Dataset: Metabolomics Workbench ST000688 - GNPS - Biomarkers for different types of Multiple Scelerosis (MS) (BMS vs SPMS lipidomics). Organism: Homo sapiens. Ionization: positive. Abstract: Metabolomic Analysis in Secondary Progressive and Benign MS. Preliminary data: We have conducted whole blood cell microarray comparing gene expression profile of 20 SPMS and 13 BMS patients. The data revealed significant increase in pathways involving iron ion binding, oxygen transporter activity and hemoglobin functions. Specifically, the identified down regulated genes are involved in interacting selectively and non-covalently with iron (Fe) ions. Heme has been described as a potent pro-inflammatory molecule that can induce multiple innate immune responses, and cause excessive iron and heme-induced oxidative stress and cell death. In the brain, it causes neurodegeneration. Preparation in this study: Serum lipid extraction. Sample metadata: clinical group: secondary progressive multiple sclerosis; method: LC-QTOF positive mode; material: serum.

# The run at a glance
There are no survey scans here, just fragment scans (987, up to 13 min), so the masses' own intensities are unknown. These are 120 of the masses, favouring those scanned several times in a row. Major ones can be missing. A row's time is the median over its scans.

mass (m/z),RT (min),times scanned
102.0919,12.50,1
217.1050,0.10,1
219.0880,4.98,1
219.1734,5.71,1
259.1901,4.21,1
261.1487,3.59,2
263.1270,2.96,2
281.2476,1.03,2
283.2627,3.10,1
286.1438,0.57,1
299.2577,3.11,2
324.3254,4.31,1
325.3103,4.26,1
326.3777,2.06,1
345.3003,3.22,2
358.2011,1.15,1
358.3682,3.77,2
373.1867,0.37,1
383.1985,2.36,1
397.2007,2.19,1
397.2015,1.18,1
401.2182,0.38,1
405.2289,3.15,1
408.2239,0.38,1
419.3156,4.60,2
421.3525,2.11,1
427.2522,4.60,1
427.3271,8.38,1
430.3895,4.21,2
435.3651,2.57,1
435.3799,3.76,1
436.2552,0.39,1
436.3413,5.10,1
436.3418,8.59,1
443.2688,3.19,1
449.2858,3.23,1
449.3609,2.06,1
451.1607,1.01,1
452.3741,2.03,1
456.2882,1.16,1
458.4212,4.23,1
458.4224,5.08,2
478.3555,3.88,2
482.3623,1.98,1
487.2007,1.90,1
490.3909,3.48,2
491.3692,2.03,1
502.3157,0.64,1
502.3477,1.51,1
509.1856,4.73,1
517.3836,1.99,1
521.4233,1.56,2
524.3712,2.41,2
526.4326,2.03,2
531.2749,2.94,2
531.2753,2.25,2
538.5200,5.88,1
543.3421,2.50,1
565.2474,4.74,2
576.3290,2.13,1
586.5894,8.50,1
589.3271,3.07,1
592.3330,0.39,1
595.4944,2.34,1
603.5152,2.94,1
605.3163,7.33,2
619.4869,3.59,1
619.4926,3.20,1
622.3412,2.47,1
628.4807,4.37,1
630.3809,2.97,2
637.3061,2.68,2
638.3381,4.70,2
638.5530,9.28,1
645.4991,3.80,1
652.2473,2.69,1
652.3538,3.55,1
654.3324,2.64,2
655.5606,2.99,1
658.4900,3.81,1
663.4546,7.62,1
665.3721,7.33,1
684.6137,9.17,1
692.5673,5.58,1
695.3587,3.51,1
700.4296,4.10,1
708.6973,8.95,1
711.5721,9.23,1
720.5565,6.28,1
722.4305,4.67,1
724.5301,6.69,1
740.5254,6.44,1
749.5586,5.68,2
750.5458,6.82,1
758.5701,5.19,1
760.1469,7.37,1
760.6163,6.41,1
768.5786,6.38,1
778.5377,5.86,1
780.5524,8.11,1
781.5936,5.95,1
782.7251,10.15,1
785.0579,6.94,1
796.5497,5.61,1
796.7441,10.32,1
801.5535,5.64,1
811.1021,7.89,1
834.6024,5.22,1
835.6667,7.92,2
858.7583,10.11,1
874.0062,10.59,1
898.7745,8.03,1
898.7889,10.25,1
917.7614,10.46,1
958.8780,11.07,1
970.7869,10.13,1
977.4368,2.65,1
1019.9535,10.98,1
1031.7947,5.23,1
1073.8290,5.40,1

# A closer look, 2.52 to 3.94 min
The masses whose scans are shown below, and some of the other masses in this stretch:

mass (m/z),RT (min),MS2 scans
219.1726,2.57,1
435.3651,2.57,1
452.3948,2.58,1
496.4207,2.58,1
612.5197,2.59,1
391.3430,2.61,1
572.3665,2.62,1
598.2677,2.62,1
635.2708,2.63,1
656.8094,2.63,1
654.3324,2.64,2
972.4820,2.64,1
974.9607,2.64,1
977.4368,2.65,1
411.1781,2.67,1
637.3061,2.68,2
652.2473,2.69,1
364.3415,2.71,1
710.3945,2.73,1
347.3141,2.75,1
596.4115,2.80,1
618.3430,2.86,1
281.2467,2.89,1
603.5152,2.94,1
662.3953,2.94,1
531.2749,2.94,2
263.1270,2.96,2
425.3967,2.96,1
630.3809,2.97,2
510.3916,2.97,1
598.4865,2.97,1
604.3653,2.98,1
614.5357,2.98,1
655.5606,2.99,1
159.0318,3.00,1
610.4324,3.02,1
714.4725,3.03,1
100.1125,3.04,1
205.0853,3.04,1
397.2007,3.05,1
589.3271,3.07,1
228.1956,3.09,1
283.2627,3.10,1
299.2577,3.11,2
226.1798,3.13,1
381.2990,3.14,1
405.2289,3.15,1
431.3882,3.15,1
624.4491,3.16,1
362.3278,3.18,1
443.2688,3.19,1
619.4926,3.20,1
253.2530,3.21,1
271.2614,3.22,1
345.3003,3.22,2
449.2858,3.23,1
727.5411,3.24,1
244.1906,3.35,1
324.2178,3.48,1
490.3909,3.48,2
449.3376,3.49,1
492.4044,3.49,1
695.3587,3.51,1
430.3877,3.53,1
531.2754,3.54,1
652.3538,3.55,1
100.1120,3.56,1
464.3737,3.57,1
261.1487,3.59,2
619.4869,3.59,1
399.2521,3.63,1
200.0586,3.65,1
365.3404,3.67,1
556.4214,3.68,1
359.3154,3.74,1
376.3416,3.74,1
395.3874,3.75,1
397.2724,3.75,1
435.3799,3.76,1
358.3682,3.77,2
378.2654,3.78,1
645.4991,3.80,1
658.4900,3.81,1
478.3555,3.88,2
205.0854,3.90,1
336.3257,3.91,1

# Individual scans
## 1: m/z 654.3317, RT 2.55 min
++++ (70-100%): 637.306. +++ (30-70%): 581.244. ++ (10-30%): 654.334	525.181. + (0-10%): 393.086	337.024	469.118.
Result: Tentatively CC(C)(C)c1ccc(OP2(=O)OCC3(CO2)COP(=O)(Oc2ccc(C(C)(C)C)cc2C(C)(C)C)OC3)c(C(C)(C)C)c1 (C33H50O8P2, [M+NH4]+).
Fragment ions:
- 393.086 C15H23O8P2+
- 525.181 C25H35O8P2+
- 581.244 C29H43O8P2+ (loss of C4H11N)
- 637.306 C33H51O8P2+ (loss of NH3)
- 654.334 precursor
Structure candidates for C33H50O8P2 [M+NH4]+, most likely first:
- 0.63 CC(C)(C)c1ccc(OP2(=O)OCC3(CO2)COP(=O)(Oc2ccc(C(C)(C)C)cc2C(C)(C)C)OC3)c(C(C)(C)C)c1
- 0.37 not listed

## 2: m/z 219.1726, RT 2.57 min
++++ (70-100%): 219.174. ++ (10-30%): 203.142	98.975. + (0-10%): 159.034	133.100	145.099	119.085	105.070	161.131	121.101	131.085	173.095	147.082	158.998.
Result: Ion formula C15H23O+; adduct and structure open.
Fragment ions:
- 105.070 C8H9+
- 119.085 C9H11+
- 121.101 C9H13+ (loss of C6H10O)
- 131.085 C10H11+ (loss of C5H12O)
- 133.100 C10H13+ (loss of C5H10O)
- 203.142 C14H19O+ (loss of CH4)
- 219.174 precursor

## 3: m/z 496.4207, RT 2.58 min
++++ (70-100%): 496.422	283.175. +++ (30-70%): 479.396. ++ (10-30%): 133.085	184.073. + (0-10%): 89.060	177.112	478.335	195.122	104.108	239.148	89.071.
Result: Ion C26H58NO7+, likely [M+NH4]+ of C26H54O7; structure open. Class: Organooxygen compounds.
Fragment ions:
- 283.175 C12H27O7+
- 479.396 C26H55O7+ (loss of NH3)
- 496.422 precursor
Structure candidates for C26H54O7 [M+NH4]+, most likely first:
- 0.48 3,6,9,12,15,18-Hexaoxadotriacontan-1-ol, CCCCCCCCCCCCCCOCCOCCOCCOCCOCCOCCO
- 0.05 CCCCCCCCCCCCC(C)OCCOCCOCCOCCOCCOCCO (in silico)
- 0.47 not listed

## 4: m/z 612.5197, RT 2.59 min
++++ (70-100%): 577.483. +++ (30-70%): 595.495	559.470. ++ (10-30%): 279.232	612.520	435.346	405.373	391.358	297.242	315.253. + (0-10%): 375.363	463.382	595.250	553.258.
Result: Ion C36H70NO6+, likely [M+NH4]+ of C36H66O6; structure open.
Fragment ions:
- 279.232 C18H31O2+
- 297.242 C18H33O3+
- 315.253 C18H35O4+
- 375.363 C26H47O+
- 391.358 C26H47O2+
- 405.373 C27H49O2+
- 559.470 C36H63O4+ (loss of 2 H2O + NH3)
- 577.483 C36H65O5+ (loss of H2O + NH3)
- 595.495 C36H67O6+ (loss of NH3)
- 612.520 precursor

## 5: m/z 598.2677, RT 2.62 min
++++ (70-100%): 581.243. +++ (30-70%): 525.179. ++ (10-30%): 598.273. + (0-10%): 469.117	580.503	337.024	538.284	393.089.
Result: Unassigned.

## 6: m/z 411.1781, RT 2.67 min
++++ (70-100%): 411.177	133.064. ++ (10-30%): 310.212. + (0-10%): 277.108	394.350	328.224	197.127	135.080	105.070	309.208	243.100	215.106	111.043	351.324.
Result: Tentative composition C24H27O6+.
Fragment ions:
- 133.064 C9H9O+
- 135.080 C9H11O+
- 277.108 C15H17O5+
- 411.177 precursor
Structure candidates for C24H26O6 [M+H]+, most likely first:
- 0.05 CCc1ccc(C(=O)OC2COC3C(OC(=O)c4ccc(CC)cc4)COC23)cc1
- 0.04 Cc1cc(C)cc(C(=O)OC2COC3C2OC2OC(c4cc(C)cc(C)c4)OC23)c1 (in silico)
- 0.03 Cc1cc(C)cc(C(=O)OC2COC3C(OC(=O)c4cc(C)cc(C)c4)COC23)c1 (in silico)
- 0.88 not listed

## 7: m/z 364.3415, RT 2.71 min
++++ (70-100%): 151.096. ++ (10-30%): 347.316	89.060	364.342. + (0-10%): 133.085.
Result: Likely 2-[2-(2-tetradecoxyethoxy)ethoxy]ethanol, CCCCCCCCCCCCCCOCCOCCOCCO or a close isomer (C20H42O4, [M+NH4]+).
Fragment ions:
- 151.096 C6H15O4+
- 347.316 C20H43O4+ (loss of NH3)
- 364.342 precursor

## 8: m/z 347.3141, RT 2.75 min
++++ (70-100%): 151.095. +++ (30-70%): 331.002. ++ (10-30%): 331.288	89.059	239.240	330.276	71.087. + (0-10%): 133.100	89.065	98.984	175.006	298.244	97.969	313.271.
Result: Appears at about the same time as scan 7, and together they fit one molecule, C20H42O4, as [M+NH4]+ there and [M+H]+ here. That would make the ion C20H43O4+.
Fragment ions:
- 71.087 C5H11+
- 133.100 C10H13+
- 151.095 C6H15O4+
- 313.271 C19H37O3+
Structure candidates for C20H42O4 [M+H]+, most likely first:
- 0.43 2-[2-(2-tetradecoxyethoxy)ethoxy]ethanol, CCCCCCCCCCCCCCOCCOCCOCCO
- 0.57 not listed

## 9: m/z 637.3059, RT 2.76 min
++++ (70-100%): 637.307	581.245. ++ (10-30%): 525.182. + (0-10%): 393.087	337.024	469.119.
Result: This mass peaks at the same time as that of scan 1, and together they fit one molecule, C33H50O8P2, as [M+NH4]+ there and [M+H]+ here. That would make the ion C33H51O8P2+.
Fragment ions:
- 393.087 C15H23O8P2+
- 469.119 C21H27O8P2+
- 525.182 C25H35O8P2+
- 581.245 C29H43O8P2+ (loss of C4H8)
- 637.307 precursor

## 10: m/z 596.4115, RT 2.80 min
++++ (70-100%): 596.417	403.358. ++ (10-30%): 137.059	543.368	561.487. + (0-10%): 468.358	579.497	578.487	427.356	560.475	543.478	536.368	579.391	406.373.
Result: Ion C33H58NO8+, likely [M+NH4]+ of C33H54O8; structure open.
Fragment ions:
- 137.059 C8H9O2+
- 403.358 C27H47O2+
- 427.356 C29H47O2+
- 543.368 C33H51O6+ (loss of 2 H2O + NH3)
- 596.417 precursor

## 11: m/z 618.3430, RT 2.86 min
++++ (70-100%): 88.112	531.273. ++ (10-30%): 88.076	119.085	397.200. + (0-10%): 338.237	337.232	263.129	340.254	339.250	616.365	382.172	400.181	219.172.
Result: Fragments with one fitting formula: 119.085 C9H11+, 88.112 C5H14N+, 88.076 C4H10NO+.

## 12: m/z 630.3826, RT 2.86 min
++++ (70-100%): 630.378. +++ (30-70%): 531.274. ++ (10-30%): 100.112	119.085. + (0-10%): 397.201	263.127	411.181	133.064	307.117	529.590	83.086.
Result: Fragments with one fitting formula: 119.085 C9H11+, 100.112 C6H14N+. Ranked ion formulas (unconfirmed): C39H52NO6+ 0.09.

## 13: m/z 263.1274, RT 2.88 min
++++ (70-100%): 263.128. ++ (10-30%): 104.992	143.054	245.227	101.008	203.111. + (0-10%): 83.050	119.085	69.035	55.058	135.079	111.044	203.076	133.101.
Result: Tentative composition C15H19O4+. A better scan would help confirm this.

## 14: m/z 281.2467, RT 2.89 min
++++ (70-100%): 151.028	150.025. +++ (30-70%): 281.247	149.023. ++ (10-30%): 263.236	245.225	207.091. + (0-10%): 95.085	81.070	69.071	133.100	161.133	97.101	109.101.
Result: Tentative composition C18H33O2+. A better scan would help confirm this. Much of the strong signal is not assigned to this ion.

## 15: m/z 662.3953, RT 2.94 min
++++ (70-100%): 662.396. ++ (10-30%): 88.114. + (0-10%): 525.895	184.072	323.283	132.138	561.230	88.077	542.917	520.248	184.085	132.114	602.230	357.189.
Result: Fragments with one fitting formula: 132.138 C7H18NO+, 132.114 C5H14N3O+.

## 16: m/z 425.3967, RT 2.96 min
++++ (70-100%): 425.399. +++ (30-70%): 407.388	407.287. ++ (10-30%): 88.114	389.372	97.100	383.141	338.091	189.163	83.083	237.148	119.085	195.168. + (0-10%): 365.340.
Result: Tentative composition C27H53O3+. A better scan would help confirm this.

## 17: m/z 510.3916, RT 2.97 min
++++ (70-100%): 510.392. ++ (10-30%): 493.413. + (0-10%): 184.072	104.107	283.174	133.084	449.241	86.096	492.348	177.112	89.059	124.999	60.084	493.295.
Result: Ion formula C26H57NO6P+; adduct and structure open.
Fragment ions:
- 86.096 C5H12N+
- 104.107 C5H14NO+
- 124.999 C2H6O4P+
- 184.072 C5H15NO4P+
- 510.392 precursor

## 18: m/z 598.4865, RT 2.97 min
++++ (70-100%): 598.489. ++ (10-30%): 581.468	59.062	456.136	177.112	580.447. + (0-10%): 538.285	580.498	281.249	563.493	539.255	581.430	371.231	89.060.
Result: Tentative composition C31H68NO9+. A better scan would help confirm this.

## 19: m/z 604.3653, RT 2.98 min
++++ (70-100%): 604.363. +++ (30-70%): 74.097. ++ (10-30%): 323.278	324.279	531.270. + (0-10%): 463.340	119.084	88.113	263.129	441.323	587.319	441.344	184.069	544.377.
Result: Fragments with one fitting formula: 88.113 C5H14N+, 74.097 C4H12N+.

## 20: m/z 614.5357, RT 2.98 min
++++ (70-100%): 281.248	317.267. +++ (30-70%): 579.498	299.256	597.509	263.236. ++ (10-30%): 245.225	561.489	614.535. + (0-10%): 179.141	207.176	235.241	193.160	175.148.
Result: Ion formula C36H72NO6+; adduct and structure open.
Fragment ions:
- 175.148 C13H19+
- 179.141 C12H19O+
- 193.160 C13H21O+
- 235.241 C17H31+
- 245.225 C18H29+
- 263.236 C18H31O+
- 281.248 C18H33O2+
- 299.256 C18H35O3+
- 317.267 C18H37O4+
- 561.489 C36H65O4+ (loss of 2 H2O + NH3)
- 579.498 C36H67O5+ (loss of H2O + NH3)
- 597.509 C36H69O6+ (loss of NH3)
- 614.535 precursor

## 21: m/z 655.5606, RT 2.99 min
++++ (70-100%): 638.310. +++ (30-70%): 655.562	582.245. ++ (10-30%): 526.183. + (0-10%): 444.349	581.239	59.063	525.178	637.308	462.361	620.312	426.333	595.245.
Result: Tentative composition C38H75N2O6+. Another ion of the same compound would help confirm this. Much of the strong signal is not assigned to this ion.

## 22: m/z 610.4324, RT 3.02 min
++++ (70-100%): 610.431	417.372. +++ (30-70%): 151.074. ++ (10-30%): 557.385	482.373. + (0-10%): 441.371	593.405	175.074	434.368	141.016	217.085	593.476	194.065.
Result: Ion C34H60NO8+, likely [M+NH4]+ of C34H56O8; structure open.
Fragment ions:
- 151.074 C9H11O2+
- 175.074 C11H11O2+
- 417.372 C28H49O2+
- 441.371 C30H49O2+
- 557.385 C34H53O6+ (loss of 2 H2O + NH3)
- 593.405 C34H57O8+ (loss of NH3)
- 610.431 precursor
Structure candidates for C34H56O8 [M+NH4]+, most likely first:
- 0.19 Cc1c(OC2OC(C(=O)O)C(O)C(O)C2O)cc2c(c1C)OC(C)(CCCC(C)CCCC(C)CCCC(C)C)CC2 (in silico)
- 0.81 not listed

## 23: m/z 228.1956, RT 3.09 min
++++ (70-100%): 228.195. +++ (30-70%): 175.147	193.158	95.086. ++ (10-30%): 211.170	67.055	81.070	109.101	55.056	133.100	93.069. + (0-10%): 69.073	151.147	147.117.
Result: Ion formula C13H26NO2+; adduct and structure open.
Fragment ions:
- 67.055 C5H7+
- 81.070 C6H9+
- 93.069 C7H9+
- 95.086 C7H11+
- 109.101 C8H13+
- 133.100 C10H13+
- 147.117 C11H15+
- 151.147 C11H19+ (loss of C2H7NO2)
- 175.147 C13H19+ (loss of 2 H2O + NH3)
- 193.158 C13H21O+ (loss of H2O + NH3)
- 211.170 C13H23O2+ (loss of NH3)
- 228.195 precursor

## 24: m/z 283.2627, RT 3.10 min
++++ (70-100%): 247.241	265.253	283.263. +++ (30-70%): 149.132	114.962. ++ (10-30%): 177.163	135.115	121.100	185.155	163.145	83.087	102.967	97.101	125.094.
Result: Ion formula C18H35O2+; adduct and structure open.
Fragment ions:
- 97.101 C7H13+
- 121.100 C9H13+
- 149.132 C11H17+
- 185.155 C11H21O2+ (loss of C7H14)
- 247.241 C18H31+ (loss of 2 H2O)
- 265.253 C18H33O+ (loss of H2O)
- 283.263 precursor

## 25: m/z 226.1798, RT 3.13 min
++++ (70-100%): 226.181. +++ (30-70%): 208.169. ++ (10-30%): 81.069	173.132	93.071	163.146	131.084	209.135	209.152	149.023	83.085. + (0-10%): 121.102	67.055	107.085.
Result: Ion C13H24NO2+, likely [M+H]+ of C13H23NO2; structure open.
Fragment ions:
- 67.055 C5H7+
- 81.069 C6H9+
- 83.085 C6H11+
- 93.071 C7H9+
- 107.085 C8H11+
- 173.132 C13H17+ (loss of 2 H2O + NH3)
- 208.169 C13H22NO+ (loss of H2O)
- 209.152 C13H21O2+ (loss of NH3)
- 226.181 precursor
Structure candidates for C13H23NO2 [M+H]+, most likely first:
- 0.25 NCC1(CC(=O)O)CCC2CCCCC2C1
- 0.06 NCC1(CC(=O)O)CCCC2CCCCC21
- 0.03 2-[1-(aminomethyl)-3-cyclopentylcyclopentyl]acetic acid, NCC1(CC(=O)O)CCC(C2CCCC2)C1
- 0.66 not listed

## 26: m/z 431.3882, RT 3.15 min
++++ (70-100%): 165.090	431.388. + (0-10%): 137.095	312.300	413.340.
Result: [M+H]+ of C29H50O2: alpha-Tocopherol, Cc1c(C)c2c(c(C)c1O)CCC(C)(CCCC(C)CCCC(C)CCCC(C)C)O2, or an isomer much like it.
Fragment ions:
- 137.095 C9H13O+
- 165.090 C10H13O2+
- 431.388 precursor
Structure candidates for C29H50O2 [M+H]+, most likely first:
- 0.46 alpha-Tocopherol, Cc1c(C)c2c(c(C)c1O)CCC(C)(CCCC(C)CCCC(C)CCCC(C)C)O2
- 0.03 COc1cc2c(c(C)c1C)OC(C)(CCCC(C)CCCC(C)CCCC(C)C)CC2
- 0.51 not listed

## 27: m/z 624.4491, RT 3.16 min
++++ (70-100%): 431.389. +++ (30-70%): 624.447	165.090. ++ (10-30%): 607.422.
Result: Ion C35H62NO8+, likely [M+NH4]+ of C35H58O8; structure open.
Fragment ions:
- 165.090 C10H13O2+
- 431.389 C29H51O2+
- 607.422 C35H59O8+ (loss of NH3)
- 624.447 precursor
Structure candidates for C35H58O8 [M+NH4]+, most likely first:
- 0.23 Cc1c(C)c2c(c(C)c1OC1OC(C(=O)O)C(O)C(O)C1O)CCC(C)(CCCC(C)CCCC(C)CCCC(C)C)O2 (in silico)
- 0.77 not listed

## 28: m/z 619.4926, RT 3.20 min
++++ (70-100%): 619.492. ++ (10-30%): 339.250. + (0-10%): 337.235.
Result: Tentative composition C36H68NaO6+. A better scan would help confirm this.

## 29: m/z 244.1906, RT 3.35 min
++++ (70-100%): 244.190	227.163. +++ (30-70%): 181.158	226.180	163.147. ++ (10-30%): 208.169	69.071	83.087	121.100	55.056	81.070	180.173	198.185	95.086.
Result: Ion formula C13H26NO3+; adduct and structure open. Class: Fatty Acyls.
Fragment ions:
- 69.071 C5H9+
- 81.070 C6H9+
- 83.087 C6H11+
- 95.086 C7H11+
- 121.100 C9H13+
- 163.147 C12H19+
- 180.173 C12H22N+ (loss of CH2O2 + H2O)
- 181.158 C12H21O+ (loss of CH5NO2)
- 198.185 C12H24NO+ (loss of CH2O2)
- 208.169 C13H22NO+ (loss of 2 H2O)
- 226.180 C13H24NO2+ (loss of H2O)
- 227.163 C13H23O3+ (loss of NH3)
- 244.190 precursor
Structure candidates for C13H25NO3 [M+H]+, most likely first:
- 0.11 13-amino-13-oxotridecanoic acid, NC(=O)CCCCCCCCCCCC(=O)O (in silico)
- 0.89 not listed

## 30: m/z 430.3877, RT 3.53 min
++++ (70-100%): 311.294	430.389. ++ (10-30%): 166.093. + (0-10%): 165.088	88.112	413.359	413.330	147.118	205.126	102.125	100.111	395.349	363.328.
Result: Fragments with one fitting formula: 88.112 C5H14N+. Ranked ion formulas (unconfirmed): C25H52NO4+ 0.38.

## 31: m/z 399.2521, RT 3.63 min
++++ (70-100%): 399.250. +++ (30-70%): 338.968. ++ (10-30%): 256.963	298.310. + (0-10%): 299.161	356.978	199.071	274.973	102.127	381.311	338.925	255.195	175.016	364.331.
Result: Fragments with one fitting formula: 102.127 C6H16N+.

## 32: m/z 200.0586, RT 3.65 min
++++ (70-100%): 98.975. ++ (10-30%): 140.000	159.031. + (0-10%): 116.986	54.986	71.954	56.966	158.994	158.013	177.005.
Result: Likely calcium adduct ion: CaC7H14NO3+.

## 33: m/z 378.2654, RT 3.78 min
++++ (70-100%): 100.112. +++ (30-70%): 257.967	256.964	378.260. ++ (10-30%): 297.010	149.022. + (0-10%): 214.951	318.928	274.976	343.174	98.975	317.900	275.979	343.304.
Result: Ion C22H36NO4+, likely [M+H]+ of C22H35NO4; structure open.
Fragment ions:
- 100.112 C6H14N+
- 149.022 C8H5O3+
- 378.260 precursor

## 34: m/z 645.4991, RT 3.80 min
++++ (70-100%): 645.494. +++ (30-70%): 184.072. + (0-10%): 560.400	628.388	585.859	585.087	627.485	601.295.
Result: [M+H]+ of SM 30:2;O2, C35H69N2O6P (rule-based lipid annotation).
Fragment ions:
- 184.072 C5H15NO4P+
- 645.494 precursor

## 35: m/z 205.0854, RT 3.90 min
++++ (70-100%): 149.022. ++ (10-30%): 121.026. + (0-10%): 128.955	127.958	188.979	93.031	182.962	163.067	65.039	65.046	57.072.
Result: Likely Monobutyl phthalate, CCCCOC(=O)c1ccccc1C(=O)O or a close isomer (C12H14O4, [M+H-H2O]+).
Fragment ions:
- 149.022 C8H5O3+ (loss of C4H8)
Structure candidates for C12H14O4 [M+H-H2O]+, most likely first:
- 0.38 Monobutyl phthalate, CCCCOC(=O)c1ccccc1C(=O)O
- 0.62 not listed

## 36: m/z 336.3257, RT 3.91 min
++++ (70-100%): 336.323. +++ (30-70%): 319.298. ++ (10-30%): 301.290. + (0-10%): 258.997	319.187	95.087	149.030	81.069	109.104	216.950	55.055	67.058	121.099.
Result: Ion formula C22H42NO+; adduct and structure open.
Fragment ions:
- 55.055 C4H7+
- 81.069 C6H9+
- 301.290 C22H37+ (loss of H2O + NH3)
- 319.298 C22H39O+ (loss of NH3)
- 336.323 precursor

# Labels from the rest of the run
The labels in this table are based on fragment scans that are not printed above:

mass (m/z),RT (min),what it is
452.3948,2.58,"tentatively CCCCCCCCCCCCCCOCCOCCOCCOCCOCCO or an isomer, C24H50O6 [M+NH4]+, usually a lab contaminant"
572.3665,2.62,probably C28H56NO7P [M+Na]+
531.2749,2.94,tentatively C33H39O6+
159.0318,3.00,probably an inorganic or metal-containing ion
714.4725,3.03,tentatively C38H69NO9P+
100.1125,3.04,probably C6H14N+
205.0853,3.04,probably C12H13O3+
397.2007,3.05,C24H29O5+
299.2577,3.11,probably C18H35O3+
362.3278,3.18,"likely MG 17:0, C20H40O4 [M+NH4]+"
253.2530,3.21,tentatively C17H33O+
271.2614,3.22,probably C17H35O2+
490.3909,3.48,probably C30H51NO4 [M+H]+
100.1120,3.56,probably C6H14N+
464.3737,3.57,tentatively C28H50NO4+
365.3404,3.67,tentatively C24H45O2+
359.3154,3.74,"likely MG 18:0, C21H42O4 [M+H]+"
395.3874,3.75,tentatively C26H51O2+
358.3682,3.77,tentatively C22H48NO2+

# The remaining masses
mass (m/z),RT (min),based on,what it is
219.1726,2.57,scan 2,C15H23O+
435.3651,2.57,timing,"probably [M+H]+ of the molecule that gives 452.3948 (tentatively CCCCCCCCCCCCCCOCCOCCOCCOCCOCCO or an isomer), usually a lab contaminant"
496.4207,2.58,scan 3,"probably C26H54O7 [M+NH4]+, in a PEG-type series, so probably a contaminant"
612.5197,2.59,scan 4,probably C36H66O6 [M+NH4]+
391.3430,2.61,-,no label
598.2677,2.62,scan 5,no label
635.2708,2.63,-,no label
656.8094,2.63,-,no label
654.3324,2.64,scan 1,"tentatively CC(C)(C)c1ccc(OP2(=O)OCC3(CO2)COP(=O)(Oc2ccc(C(C)(C)C)cc2C(C)(C)C)OC3)c(C(C)(C)C)c1, C33H50O8P2 [M+NH4]+, usually a lab contaminant"
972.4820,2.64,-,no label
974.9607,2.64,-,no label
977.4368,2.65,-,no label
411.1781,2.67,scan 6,tentatively C24H27O6+
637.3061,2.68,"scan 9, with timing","probably [M+H]+ of the molecule that gives 654.3324 (C33H50O8P2), usually a lab contaminant"
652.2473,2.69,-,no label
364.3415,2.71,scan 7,"likely 2-[2-(2-tetradecoxyethoxy)ethoxy]ethanol or an isomer, C20H42O4 [M+NH4]+, usually a lab contaminant"
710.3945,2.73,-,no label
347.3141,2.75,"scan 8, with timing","probably [M+H]+ of the molecule that gives 364.3415 (likely 2-[2-(2-tetradecoxyethoxy)ethoxy]ethanol or an isomer), usually a lab contaminant"
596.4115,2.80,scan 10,probably C33H54O8 [M+NH4]+
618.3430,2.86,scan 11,no label
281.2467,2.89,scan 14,tentatively C18H33O2+ (the spectrum may be mixed)
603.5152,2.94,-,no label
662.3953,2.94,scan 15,no label
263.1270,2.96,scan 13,tentatively C15H19O4+
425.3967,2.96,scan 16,tentatively C27H53O3+
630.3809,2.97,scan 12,no label
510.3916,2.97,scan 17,C26H57NO6P+
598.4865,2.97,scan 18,tentatively C31H68NO9+
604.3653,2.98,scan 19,no label
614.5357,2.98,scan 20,C36H72NO6+
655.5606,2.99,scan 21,tentatively C38H75N2O6+ (the spectrum may be mixed)
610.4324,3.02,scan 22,probably C34H56O8 [M+NH4]+
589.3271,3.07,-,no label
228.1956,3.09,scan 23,C13H26NO2+
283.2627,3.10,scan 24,C18H35O2+
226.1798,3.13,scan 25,probably C13H23NO2 [M+H]+
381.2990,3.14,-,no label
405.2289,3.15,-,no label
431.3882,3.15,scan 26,"alpha-Tocopherol or an isomer, C29H50O2 [M+H]+"
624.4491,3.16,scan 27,probably C35H58O8 [M+NH4]+
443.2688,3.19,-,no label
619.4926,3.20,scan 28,tentatively C36H68NaO6+
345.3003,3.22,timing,probably [M+H]+ of the molecule that gives 362.3278 (likely MG 17:0)
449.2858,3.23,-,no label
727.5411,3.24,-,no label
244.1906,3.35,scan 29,C13H26NO3+
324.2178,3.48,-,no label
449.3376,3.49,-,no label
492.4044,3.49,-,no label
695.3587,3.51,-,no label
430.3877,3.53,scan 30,no label
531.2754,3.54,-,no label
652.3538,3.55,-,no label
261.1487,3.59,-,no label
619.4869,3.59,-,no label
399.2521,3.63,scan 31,no label
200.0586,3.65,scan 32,probably a calcium adduct ion
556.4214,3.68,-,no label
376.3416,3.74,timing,probably [M+NH4]+ of the molecule that gives 359.3154 (likely MG 18:0)
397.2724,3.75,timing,probably [M+K]+ of the molecule that gives 359.3154 (likely MG 18:0)
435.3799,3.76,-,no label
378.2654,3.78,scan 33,probably C22H35NO4 [M+H]+
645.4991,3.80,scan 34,"SM 30:2;O2, C35H69N2O6P [M+H]+"
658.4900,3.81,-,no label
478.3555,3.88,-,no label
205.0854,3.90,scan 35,"likely Monobutyl phthalate or an isomer, C12H14O4 [M+H-H2O]+, usually a lab contaminant"
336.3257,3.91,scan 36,C22H42NO+

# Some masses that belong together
- At 2.58 min, 2 masses probably come from one molecule, tentatively CCCCCCCCCCCCCCOCCOCCOCCOCCOCCO or an isomer (C24H50O6), usually a lab contaminant: 452.3948 [M+NH4]+ and 435.3651 [M+H]+.
- At 2.64 min, 2 masses probably come from one molecule, tentatively CC(C)(C)c1ccc(OP2(=O)OCC3(CO2)COP(=O)(Oc2ccc(C(C)(C)C)cc2C(C)(C)C)OC3)c(C(C)(C)C)c1 (C33H50O8P2), usually a lab contaminant: 654.3324 [M+NH4]+ and 637.3061 [M+H]+.
- At 2.71 min, 2 masses probably come from one molecule, likely 2-[2-(2-tetradecoxyethoxy)ethoxy]ethanol or an isomer (C20H42O4), usually a lab contaminant: 364.3415 [M+NH4]+ and 347.3141 [M+H]+.
- At 3.18 min, 2 masses probably come from one molecule, likely MG 17:0 (C20H40O4): 362.3278 [M+NH4]+ and 345.3003 [M+H]+.
- At 3.74 min, 3 masses probably come from one molecule, likely MG 18:0 (C21H42O4): 359.3154 [M+H]+, 376.3416 [M+NH4]+ and 397.2724 [M+K]+.